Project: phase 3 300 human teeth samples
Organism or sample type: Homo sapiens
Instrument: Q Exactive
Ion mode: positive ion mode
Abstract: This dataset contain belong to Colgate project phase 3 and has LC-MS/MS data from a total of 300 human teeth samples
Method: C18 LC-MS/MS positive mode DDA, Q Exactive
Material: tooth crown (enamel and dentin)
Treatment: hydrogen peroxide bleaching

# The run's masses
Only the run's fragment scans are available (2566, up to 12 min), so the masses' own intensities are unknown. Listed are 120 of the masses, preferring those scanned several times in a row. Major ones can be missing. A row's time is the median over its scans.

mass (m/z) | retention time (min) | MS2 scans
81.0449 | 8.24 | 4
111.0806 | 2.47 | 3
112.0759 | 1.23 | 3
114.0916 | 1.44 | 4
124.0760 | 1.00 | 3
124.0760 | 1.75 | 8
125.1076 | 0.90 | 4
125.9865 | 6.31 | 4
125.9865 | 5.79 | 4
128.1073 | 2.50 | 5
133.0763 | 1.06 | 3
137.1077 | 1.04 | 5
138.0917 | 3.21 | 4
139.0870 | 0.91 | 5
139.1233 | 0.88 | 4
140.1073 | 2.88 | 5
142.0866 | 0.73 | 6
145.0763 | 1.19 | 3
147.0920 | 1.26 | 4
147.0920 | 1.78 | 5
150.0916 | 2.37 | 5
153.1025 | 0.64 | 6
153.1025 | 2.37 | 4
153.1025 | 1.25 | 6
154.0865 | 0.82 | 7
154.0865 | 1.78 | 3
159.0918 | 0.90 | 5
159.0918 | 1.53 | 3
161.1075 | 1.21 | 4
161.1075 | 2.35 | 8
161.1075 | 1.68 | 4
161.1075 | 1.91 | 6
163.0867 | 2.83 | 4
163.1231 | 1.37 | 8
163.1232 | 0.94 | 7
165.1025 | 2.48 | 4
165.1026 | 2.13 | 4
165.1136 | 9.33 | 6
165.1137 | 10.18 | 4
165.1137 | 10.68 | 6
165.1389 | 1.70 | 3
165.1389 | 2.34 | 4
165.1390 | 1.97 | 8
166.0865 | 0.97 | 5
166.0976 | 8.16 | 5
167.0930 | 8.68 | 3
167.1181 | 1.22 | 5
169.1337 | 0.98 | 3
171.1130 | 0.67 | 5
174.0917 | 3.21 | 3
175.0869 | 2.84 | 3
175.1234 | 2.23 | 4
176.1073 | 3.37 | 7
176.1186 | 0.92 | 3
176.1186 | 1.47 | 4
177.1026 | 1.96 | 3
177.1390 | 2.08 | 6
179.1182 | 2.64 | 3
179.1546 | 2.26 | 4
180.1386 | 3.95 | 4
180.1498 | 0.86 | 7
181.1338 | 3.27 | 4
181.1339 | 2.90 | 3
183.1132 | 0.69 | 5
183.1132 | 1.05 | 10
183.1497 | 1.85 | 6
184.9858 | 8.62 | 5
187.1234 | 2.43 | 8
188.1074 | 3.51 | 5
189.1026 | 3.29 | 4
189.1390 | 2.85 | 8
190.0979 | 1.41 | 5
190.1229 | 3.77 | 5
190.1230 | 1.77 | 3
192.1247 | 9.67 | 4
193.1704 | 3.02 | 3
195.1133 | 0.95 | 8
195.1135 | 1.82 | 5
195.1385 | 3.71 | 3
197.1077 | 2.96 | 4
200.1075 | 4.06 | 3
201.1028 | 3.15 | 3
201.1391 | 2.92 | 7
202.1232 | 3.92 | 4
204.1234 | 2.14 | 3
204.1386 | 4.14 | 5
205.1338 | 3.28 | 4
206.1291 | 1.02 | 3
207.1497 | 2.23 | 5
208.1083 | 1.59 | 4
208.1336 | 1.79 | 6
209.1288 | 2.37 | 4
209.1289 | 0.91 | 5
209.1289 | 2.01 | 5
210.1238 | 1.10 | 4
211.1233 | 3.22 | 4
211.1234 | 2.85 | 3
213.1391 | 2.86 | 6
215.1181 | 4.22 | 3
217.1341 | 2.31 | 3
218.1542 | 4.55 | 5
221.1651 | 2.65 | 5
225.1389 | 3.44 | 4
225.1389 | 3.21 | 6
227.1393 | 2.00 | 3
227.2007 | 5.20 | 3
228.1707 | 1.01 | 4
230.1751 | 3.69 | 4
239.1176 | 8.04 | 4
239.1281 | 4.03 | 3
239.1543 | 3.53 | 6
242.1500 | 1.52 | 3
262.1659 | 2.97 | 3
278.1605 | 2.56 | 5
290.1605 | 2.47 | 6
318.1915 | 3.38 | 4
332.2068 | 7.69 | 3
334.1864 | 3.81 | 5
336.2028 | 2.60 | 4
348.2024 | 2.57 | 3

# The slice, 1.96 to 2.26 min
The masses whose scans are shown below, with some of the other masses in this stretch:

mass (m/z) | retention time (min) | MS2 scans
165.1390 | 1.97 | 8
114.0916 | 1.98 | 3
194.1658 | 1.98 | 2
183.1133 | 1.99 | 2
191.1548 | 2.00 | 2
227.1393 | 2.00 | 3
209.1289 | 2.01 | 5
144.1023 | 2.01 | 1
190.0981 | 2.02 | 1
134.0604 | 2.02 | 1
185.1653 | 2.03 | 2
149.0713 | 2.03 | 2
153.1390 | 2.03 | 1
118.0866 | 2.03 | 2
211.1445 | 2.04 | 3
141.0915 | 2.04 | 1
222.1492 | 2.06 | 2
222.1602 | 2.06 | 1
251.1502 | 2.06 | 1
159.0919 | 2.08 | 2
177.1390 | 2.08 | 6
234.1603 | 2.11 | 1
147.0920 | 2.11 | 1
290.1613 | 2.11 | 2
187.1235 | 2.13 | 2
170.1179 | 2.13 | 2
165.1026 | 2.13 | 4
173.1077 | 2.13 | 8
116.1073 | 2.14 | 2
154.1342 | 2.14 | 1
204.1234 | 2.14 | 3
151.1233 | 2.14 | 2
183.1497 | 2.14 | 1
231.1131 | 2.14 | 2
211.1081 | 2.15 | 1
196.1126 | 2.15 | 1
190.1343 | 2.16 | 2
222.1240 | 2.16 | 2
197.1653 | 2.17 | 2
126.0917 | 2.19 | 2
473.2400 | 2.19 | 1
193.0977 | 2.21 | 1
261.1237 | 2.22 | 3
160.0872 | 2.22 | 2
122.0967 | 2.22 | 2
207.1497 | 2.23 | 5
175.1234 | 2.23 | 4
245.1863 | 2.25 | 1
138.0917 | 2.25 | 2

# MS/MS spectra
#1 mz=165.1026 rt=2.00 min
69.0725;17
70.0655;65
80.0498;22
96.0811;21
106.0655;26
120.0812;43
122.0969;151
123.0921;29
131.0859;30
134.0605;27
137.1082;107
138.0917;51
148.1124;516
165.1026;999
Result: Ion formula probably C9H13N2O+.

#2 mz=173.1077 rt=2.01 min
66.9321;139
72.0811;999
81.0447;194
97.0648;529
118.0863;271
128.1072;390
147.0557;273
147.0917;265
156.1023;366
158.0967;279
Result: Ion formula probably C11H13N2+. This scan alone may not settle the call. Much of the strong signal is not assigned to this ion.

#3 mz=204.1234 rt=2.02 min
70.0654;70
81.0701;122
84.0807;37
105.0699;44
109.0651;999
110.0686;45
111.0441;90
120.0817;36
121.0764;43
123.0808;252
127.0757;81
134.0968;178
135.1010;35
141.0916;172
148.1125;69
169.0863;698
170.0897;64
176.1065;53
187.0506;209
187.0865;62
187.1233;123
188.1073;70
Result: Precursor loses H2O + NH3 to 169.0863. Candidate ion formulas, none certain: C9H18NO4+ 0.87. Under C9H18NO4+: peaks explained: 169.0863 C9H13O3+, 141.0916 C8H13O2+, 127.0757 C7H11O2+, 123.0808 C8H11O+, 111.0441 C6H7O2+, 109.0651 C7H9O+, 105.0699 C8H9+, 81.0701 C6H9+, 70.0654 C4H8N+.

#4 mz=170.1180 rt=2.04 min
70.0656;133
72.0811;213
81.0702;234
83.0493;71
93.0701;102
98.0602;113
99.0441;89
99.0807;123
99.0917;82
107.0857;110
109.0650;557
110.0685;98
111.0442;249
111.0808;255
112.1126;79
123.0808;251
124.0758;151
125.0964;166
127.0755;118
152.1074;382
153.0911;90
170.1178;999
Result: Composition C9H16NO2+; not identified further.
Peak assignments: 70.0656 C4H8N+; 72.0811 C4H10N+; 81.0702 C6H9+; 83.0493 C5H7O+; 93.0701 C7H9+; 98.0602 C5H8NO+; 99.0441 C5H7O2+; 99.0807 C6H11O+; 107.0857 C8H11+; 109.0650 C7H9O+; 111.0442 C6H7O2+; 111.0808 C7H11O+; 112.1126 C7H14N+; 123.0808 C8H11O+; 124.0758 C7H10NO+; 125.0964 C8H13O+; 127.0755 C7H11O2+; 152.1074 C9H14NO+; 153.0911 C9H13O2+; 170.1178 precursor

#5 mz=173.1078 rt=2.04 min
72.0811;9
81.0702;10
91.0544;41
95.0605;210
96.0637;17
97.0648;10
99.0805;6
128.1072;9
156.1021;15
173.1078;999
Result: Composition C11H13N2+; not identified further.
Peak assignments: 81.0702 C6H9+; 91.0544 C7H7+; 95.0605 C5H7N2+; 173.1078 precursor

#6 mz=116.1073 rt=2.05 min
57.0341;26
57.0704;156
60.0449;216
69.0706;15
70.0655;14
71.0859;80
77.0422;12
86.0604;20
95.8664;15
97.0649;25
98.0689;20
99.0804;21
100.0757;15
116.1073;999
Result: Composition C6H14NO+; not identified further.
Peak assignments: 57.0341 C3H5O+; 57.0704 C4H9+; 60.0449 C2H6NO+; 69.0706 C5H9+; 70.0655 C4H8N+; 71.0859 C5H11+; 86.0604 C4H8NO+; 99.0804 C6H11O+; 100.0757 C5H10NO+; 116.1073 precursor

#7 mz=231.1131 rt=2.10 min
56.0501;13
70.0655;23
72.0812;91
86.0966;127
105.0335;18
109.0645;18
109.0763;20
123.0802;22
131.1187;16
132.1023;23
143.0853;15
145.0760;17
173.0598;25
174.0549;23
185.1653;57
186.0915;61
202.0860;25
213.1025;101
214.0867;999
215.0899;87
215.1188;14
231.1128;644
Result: Likely formula C13H14N2O2 ([M+H]+, ion C13H15N2O2+).
Peak assignments: 72.0812 C4H10N+; 186.0915 C12H12NO+; 213.1025 C13H13N2O+; 214.0867 C13H12NO2+; 231.1128 precursor

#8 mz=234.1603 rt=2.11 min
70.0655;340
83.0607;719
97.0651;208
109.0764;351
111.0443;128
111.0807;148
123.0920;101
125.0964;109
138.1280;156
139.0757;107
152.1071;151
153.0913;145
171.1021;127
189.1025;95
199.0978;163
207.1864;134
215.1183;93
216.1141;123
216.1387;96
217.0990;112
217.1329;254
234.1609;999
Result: Ion formula probably C13H20N3O+.
Peak assignments: 70.0655 C4H8N+; 83.0607 C4H7N2+; 97.0651 C6H9O+; 109.0764 C6H9N2+; 111.0807 C7H11O+; 123.0920 C7H11N2+; 125.0964 C8H13O+; 138.1280 C9H16N+; 152.1071 C9H14NO+; 189.1025 C11H13N2O+; 234.1609 precursor

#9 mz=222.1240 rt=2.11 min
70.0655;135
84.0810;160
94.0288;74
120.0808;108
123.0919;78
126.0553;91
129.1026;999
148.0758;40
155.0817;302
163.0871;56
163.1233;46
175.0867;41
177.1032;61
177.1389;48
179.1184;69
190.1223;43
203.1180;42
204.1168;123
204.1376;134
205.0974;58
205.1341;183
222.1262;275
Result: Likely formula C11H15N3O2 ([M+H]+, ion C11H16N3O2+).
Peak assignments: 70.0655 C4H8N+; 84.0810 C5H10N+; 94.0288 C5H4NO+; 120.0808 C8H10N+; 123.0919 C7H11N2+; 126.0553 C6H8NO2+; 129.1026 C6H13N2O+; 155.0817 C7H11N2O2+; 163.0871 C9H11N2O+; 163.1233 C10H15N2+; 175.0867 C10H11N2O+; 177.1032 C10H13N2O+; 179.1184 C10H15N2O+; 205.0974 C11H13N2O2+; 222.1262 precursor

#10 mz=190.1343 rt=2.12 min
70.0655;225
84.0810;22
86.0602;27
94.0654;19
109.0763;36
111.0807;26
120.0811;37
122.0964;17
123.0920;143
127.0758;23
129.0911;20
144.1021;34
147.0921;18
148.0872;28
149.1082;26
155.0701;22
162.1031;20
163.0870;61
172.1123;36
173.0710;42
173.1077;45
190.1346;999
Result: Likely formula C11H15N3 ([M+H]+, ion C11H16N3+). This scan alone may not settle the call.
Peak assignments: 70.0655 C4H8N+; 84.0810 C5H10N+; 94.0654 C6H8N+; 109.0763 C6H9N2+; 120.0811 C8H10N+; 122.0964 C8H12N+; 123.0920 C7H11N2+; 147.0921 C9H11N2+; 148.0872 C8H10N3+; 149.1082 C9H13N2+; 162.1031 C9H12N3+; 173.1077 C11H13N2+; 190.1346 precursor

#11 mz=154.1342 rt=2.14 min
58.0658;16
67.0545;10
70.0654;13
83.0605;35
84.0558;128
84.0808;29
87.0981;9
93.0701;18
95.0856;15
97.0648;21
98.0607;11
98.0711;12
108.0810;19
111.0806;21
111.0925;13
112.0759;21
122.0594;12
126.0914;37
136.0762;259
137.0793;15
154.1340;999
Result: Ion formula probably C8H16N3+.

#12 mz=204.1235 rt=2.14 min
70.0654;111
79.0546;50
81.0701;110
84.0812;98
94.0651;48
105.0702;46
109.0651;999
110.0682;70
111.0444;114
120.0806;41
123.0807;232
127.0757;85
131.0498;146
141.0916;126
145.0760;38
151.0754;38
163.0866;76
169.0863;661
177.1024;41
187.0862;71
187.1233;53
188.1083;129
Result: Precursor loses H2O + NH3 to 169.0863. Small ions: 141.0916 C8H13O2+, 127.0757 C7H11O2+, 84.0812 C5H10N+, 81.0701 C6H9+, 70.0654 C4H8N+. Candidate ion formulas, none certain: C9H18NO4+ 0.45.

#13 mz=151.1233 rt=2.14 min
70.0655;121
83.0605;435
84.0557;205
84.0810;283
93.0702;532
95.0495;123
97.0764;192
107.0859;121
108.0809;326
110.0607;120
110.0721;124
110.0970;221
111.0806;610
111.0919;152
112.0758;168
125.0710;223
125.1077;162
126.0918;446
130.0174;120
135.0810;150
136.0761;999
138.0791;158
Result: Composition C9H15N2+; not identified further. This scan alone may not settle the call. Much of the strong signal is not assigned to this ion.

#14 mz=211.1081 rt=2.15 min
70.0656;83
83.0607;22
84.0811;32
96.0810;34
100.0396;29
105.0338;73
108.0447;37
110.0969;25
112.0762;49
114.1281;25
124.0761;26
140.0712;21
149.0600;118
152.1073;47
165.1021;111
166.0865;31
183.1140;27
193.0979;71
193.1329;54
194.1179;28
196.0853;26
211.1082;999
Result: Ion formula probably C10H15N2O3+.
Peak assignments: 70.0656 C4H8N+; 83.0607 C4H7N2+; 84.0811 C5H10N+; 96.0810 C6H10N+; 100.0396 C4H6NO2+; 105.0338 C7H5O+; 108.0447 C6H6NO+; 110.0969 C7H12N+; 112.0762 C6H10NO+; 124.0761 C7H10NO+; 140.0712 C7H10NO2+; 149.0600 C9H9O2+; 152.1073 C9H14NO+; 165.1021 C9H13N2O+; 166.0865 C9H12NO2+; 183.1140 C9H15N2O2+; 193.0979 C10H13N2O2+; 196.0853 C9H12N2O3+•; 211.1082 precursor

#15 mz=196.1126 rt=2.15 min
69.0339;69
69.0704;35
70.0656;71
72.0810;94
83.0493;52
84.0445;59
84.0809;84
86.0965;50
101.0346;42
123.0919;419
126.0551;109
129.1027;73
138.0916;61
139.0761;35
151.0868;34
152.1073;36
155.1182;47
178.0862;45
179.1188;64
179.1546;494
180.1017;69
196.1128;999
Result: Small ions: 86.0965 C5H12N+, 72.0810 C4H10N+.

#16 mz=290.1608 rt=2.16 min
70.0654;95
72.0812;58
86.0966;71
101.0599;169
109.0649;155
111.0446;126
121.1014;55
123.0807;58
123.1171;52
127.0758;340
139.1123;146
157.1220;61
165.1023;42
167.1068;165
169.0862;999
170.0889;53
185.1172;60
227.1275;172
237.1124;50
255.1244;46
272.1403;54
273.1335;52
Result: Likely formula C13H20O6 ([M+NH4]+, ion C13H24NO6+).
Chance of each structure for C13H20O6 [M+NH4]+: 6,8-dioxotridecanedioic acid, O=C(O)CCCCC(=O)CC(=O)CCCCC(=O)O: 0.05; CCC1CC(=O)OC(C)CC(=O)OC(C)CC(=O)O1: 0.03; CC(C)(CC(=O)CC(=O)CC(C)(C)C(=O)O)C(=O)O (in silico): 0.03; not listed: 0.89
Peak assignments: 101.0599 C5H9O2+; 109.0649 C7H9O+; 111.0446 C6H7O2+; 121.1014 C9H13+; 123.0807 C8H11O+; 123.1171 C9H15+; 127.0758 C7H11O2+; 139.1123 C9H15O+; 157.1220 C9H17O2+; 167.1068 C10H15O2+; 169.0862 C9H13O3+; 185.1172 C10H17O3+; 227.1275 C12H19O4+; 237.1124 C13H17O4+; 273.1335 C13H21O6+

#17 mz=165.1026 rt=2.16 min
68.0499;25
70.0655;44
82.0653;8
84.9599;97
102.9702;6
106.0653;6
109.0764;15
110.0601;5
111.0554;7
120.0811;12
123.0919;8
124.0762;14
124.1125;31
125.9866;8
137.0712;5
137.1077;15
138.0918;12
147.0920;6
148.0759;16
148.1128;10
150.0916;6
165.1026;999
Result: Ion formula probably C9H13N2O+.
Peak assignments: 68.0499 C4H6N+; 70.0655 C4H8N+; 82.0653 C5H8N+; 106.0653 C7H8N+; 109.0764 C6H9N2+; 110.0601 C6H8NO+; 111.0554 C5H7N2O+; 120.0811 C8H10N+; 123.0919 C7H11N2+; 124.0762 C7H10NO+; 137.0712 C7H9N2O+; 137.1077 C8H13N2+; 138.0918 C8H12NO+; 147.0920 C9H11N2+; 148.0759 C9H10NO+; 165.1026 precursor

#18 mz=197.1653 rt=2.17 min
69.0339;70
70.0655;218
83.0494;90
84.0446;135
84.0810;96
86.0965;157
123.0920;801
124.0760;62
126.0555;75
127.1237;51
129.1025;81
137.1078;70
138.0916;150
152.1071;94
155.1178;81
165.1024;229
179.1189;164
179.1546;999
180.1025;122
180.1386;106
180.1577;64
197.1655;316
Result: Ion formula probably C11H21N2O+.
Peak assignments: 69.0339 C4H5O+; 70.0655 C4H8N+; 83.0494 C5H7O+; 84.0446 C4H6NO+; 84.0810 C5H10N+; 86.0965 C5H12N+; 123.0920 C7H11N2+; 124.0760 C7H10NO+; 127.1237 C7H15N2+; 129.1025 C6H13N2O+; 137.1078 C8H13N2+; 138.0916 C8H12NO+; 152.1071 C9H14NO+; 155.1178 C8H15N2O+; 179.1546 C11H19N2+; 180.1386 C11H18NO+; 197.1655 precursor

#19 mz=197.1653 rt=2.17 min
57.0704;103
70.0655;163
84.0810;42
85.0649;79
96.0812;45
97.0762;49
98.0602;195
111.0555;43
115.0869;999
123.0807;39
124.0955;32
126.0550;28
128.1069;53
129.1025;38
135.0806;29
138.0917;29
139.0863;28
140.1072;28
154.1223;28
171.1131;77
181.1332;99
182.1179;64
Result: Ion formula probably C11H21N2O+.
Peak assignments: 57.0704 C4H9+; 70.0655 C4H8N+; 84.0810 C5H10N+; 85.0649 C5H9O+; 96.0812 C6H10N+; 97.0762 C5H9N2+; 98.0602 C5H8NO+; 111.0555 C5H7N2O+; 115.0869 C5H11N2O+; 128.1069 C7H14NO+; 181.1332 C10H17N2O+

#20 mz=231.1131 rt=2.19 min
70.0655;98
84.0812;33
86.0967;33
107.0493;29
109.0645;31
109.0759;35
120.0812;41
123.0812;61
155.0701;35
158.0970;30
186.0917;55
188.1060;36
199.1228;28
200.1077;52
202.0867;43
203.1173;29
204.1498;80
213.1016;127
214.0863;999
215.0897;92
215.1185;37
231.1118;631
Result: Composition C13H15N2O2+; not identified further.
Peak assignments: 70.0655 C4H8N+; 120.0812 C8H10N+; 123.0812 C8H11O+; 186.0917 C12H12NO+; 202.0867 C12H12NO2+; 214.0863 C13H12NO2+; 231.1118 precursor

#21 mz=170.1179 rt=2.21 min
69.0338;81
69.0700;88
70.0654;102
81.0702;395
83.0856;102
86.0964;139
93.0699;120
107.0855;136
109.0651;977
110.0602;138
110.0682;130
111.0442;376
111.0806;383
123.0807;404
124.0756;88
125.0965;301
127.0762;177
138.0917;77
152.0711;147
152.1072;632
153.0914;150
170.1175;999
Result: Composition C9H16NO2+; not identified further.
Peak assignments: 69.0338 C4H5O+; 69.0700 C5H9+; 70.0654 C4H8N+; 81.0702 C6H9+; 83.0856 C6H11+; 86.0964 C5H12N+; 93.0699 C7H9+; 107.0855 C8H11+; 109.0651 C7H9O+; 110.0602 C6H8NO+; 111.0442 C6H7O2+; 111.0806 C7H11O+; 123.0807 C8H11O+; 124.0756 C7H10NO+; 125.0965 C8H13O+; 127.0762 C7H11O2+; 138.0917 C8H12NO+; 152.1072 C9H14NO+; 153.0914 C9H13O2+; 170.1175 precursor

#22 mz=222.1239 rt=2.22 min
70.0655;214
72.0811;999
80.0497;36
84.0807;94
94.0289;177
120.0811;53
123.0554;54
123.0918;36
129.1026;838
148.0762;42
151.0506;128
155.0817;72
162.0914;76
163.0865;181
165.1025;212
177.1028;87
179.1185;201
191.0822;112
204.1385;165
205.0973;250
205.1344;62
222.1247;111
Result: Likely formula C11H15N3O2 ([M+H]+, ion C11H16N3O2+). Likely class: Carboxylic acids and derivatives.
Peak assignments: 70.0655 C4H8N+; 72.0811 C4H10N+; 84.0807 C5H10N+; 94.0289 C5H4NO+; 120.0811 C8H10N+; 123.0554 C6H7N2O+; 129.1026 C6H13N2O+; 148.0762 C9H10NO+; 151.0506 C7H7N2O2+; 155.0817 C7H11N2O2+; 162.0914 C10H12NO+; 163.0865 C9H11N2O+; 165.1025 C9H13N2O+; 177.1028 C10H13N2O+; 179.1185 C10H15N2O+; 191.0822 C10H11N2O2+; 205.0973 C11H13N2O2+; 222.1247 precursor

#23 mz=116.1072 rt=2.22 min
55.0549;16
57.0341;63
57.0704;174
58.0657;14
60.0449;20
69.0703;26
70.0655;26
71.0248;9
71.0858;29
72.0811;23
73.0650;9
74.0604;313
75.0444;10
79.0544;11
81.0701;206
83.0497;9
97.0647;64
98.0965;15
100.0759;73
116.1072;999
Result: Composition C6H14NO+; not identified further.
Peak assignments: 55.0549 C4H7+; 57.0341 C3H5O+; 57.0704 C4H9+; 58.0657 C3H8N+; 60.0449 C2H6NO+; 69.0703 C5H9+; 70.0655 C4H8N+; 71.0858 C5H11+; 72.0811 C4H10N+; 74.0604 C3H8NO+; 81.0701 C6H9+; 98.0965 C6H12N+; 100.0759 C5H10NO+; 116.1072 precursor

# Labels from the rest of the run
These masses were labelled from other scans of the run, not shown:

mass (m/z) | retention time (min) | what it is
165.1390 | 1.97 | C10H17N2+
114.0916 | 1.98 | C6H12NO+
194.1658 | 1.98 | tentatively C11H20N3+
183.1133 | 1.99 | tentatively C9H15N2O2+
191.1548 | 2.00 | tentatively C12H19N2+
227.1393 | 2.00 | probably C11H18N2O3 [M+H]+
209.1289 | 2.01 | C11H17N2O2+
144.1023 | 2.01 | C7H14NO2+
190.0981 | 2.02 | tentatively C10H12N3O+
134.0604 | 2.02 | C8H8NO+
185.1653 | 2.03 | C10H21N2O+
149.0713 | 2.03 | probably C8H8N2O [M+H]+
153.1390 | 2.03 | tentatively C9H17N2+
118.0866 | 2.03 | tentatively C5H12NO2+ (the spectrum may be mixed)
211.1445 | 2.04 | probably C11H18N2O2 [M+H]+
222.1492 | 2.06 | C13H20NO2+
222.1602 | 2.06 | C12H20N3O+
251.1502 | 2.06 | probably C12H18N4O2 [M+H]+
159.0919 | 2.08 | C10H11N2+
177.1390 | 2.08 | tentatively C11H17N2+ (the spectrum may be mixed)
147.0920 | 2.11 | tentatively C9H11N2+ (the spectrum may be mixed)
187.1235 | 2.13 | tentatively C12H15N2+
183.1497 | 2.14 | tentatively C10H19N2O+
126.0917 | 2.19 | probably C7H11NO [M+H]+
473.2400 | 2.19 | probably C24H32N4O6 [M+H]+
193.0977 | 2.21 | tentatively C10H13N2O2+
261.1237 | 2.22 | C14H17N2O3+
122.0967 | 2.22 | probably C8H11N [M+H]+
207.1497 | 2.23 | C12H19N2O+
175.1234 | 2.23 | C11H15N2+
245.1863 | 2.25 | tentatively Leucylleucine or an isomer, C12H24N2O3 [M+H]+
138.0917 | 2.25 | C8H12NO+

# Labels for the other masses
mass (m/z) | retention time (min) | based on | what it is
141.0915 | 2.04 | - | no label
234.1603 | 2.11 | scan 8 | tentatively C13H20N3O+
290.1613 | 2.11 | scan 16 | probably C13H20O6 [M+NH4]+
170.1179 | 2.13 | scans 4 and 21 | C9H16NO2+
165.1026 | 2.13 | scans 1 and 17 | tentatively C9H13N2O+
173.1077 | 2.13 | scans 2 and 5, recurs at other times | tentatively C11H13N2+ (the spectrum may be mixed) (perhaps background, or a peak's tail)
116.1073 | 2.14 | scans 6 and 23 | C6H14NO+
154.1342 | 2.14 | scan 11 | tentatively C8H16N3+
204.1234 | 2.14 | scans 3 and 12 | no label
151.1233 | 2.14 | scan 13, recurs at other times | probably C9H15N2+ (the spectrum may be mixed) (perhaps background, or a peak's tail)
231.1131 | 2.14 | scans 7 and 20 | probably C13H14N2O2 [M+H]+
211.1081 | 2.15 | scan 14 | tentatively C10H15N2O3+
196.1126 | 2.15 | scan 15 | no label
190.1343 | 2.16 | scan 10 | probably C11H15N3 [M+H]+
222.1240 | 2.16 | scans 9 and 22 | probably C11H15N3O2 [M+H]+
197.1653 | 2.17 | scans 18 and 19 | tentatively C11H21N2O+
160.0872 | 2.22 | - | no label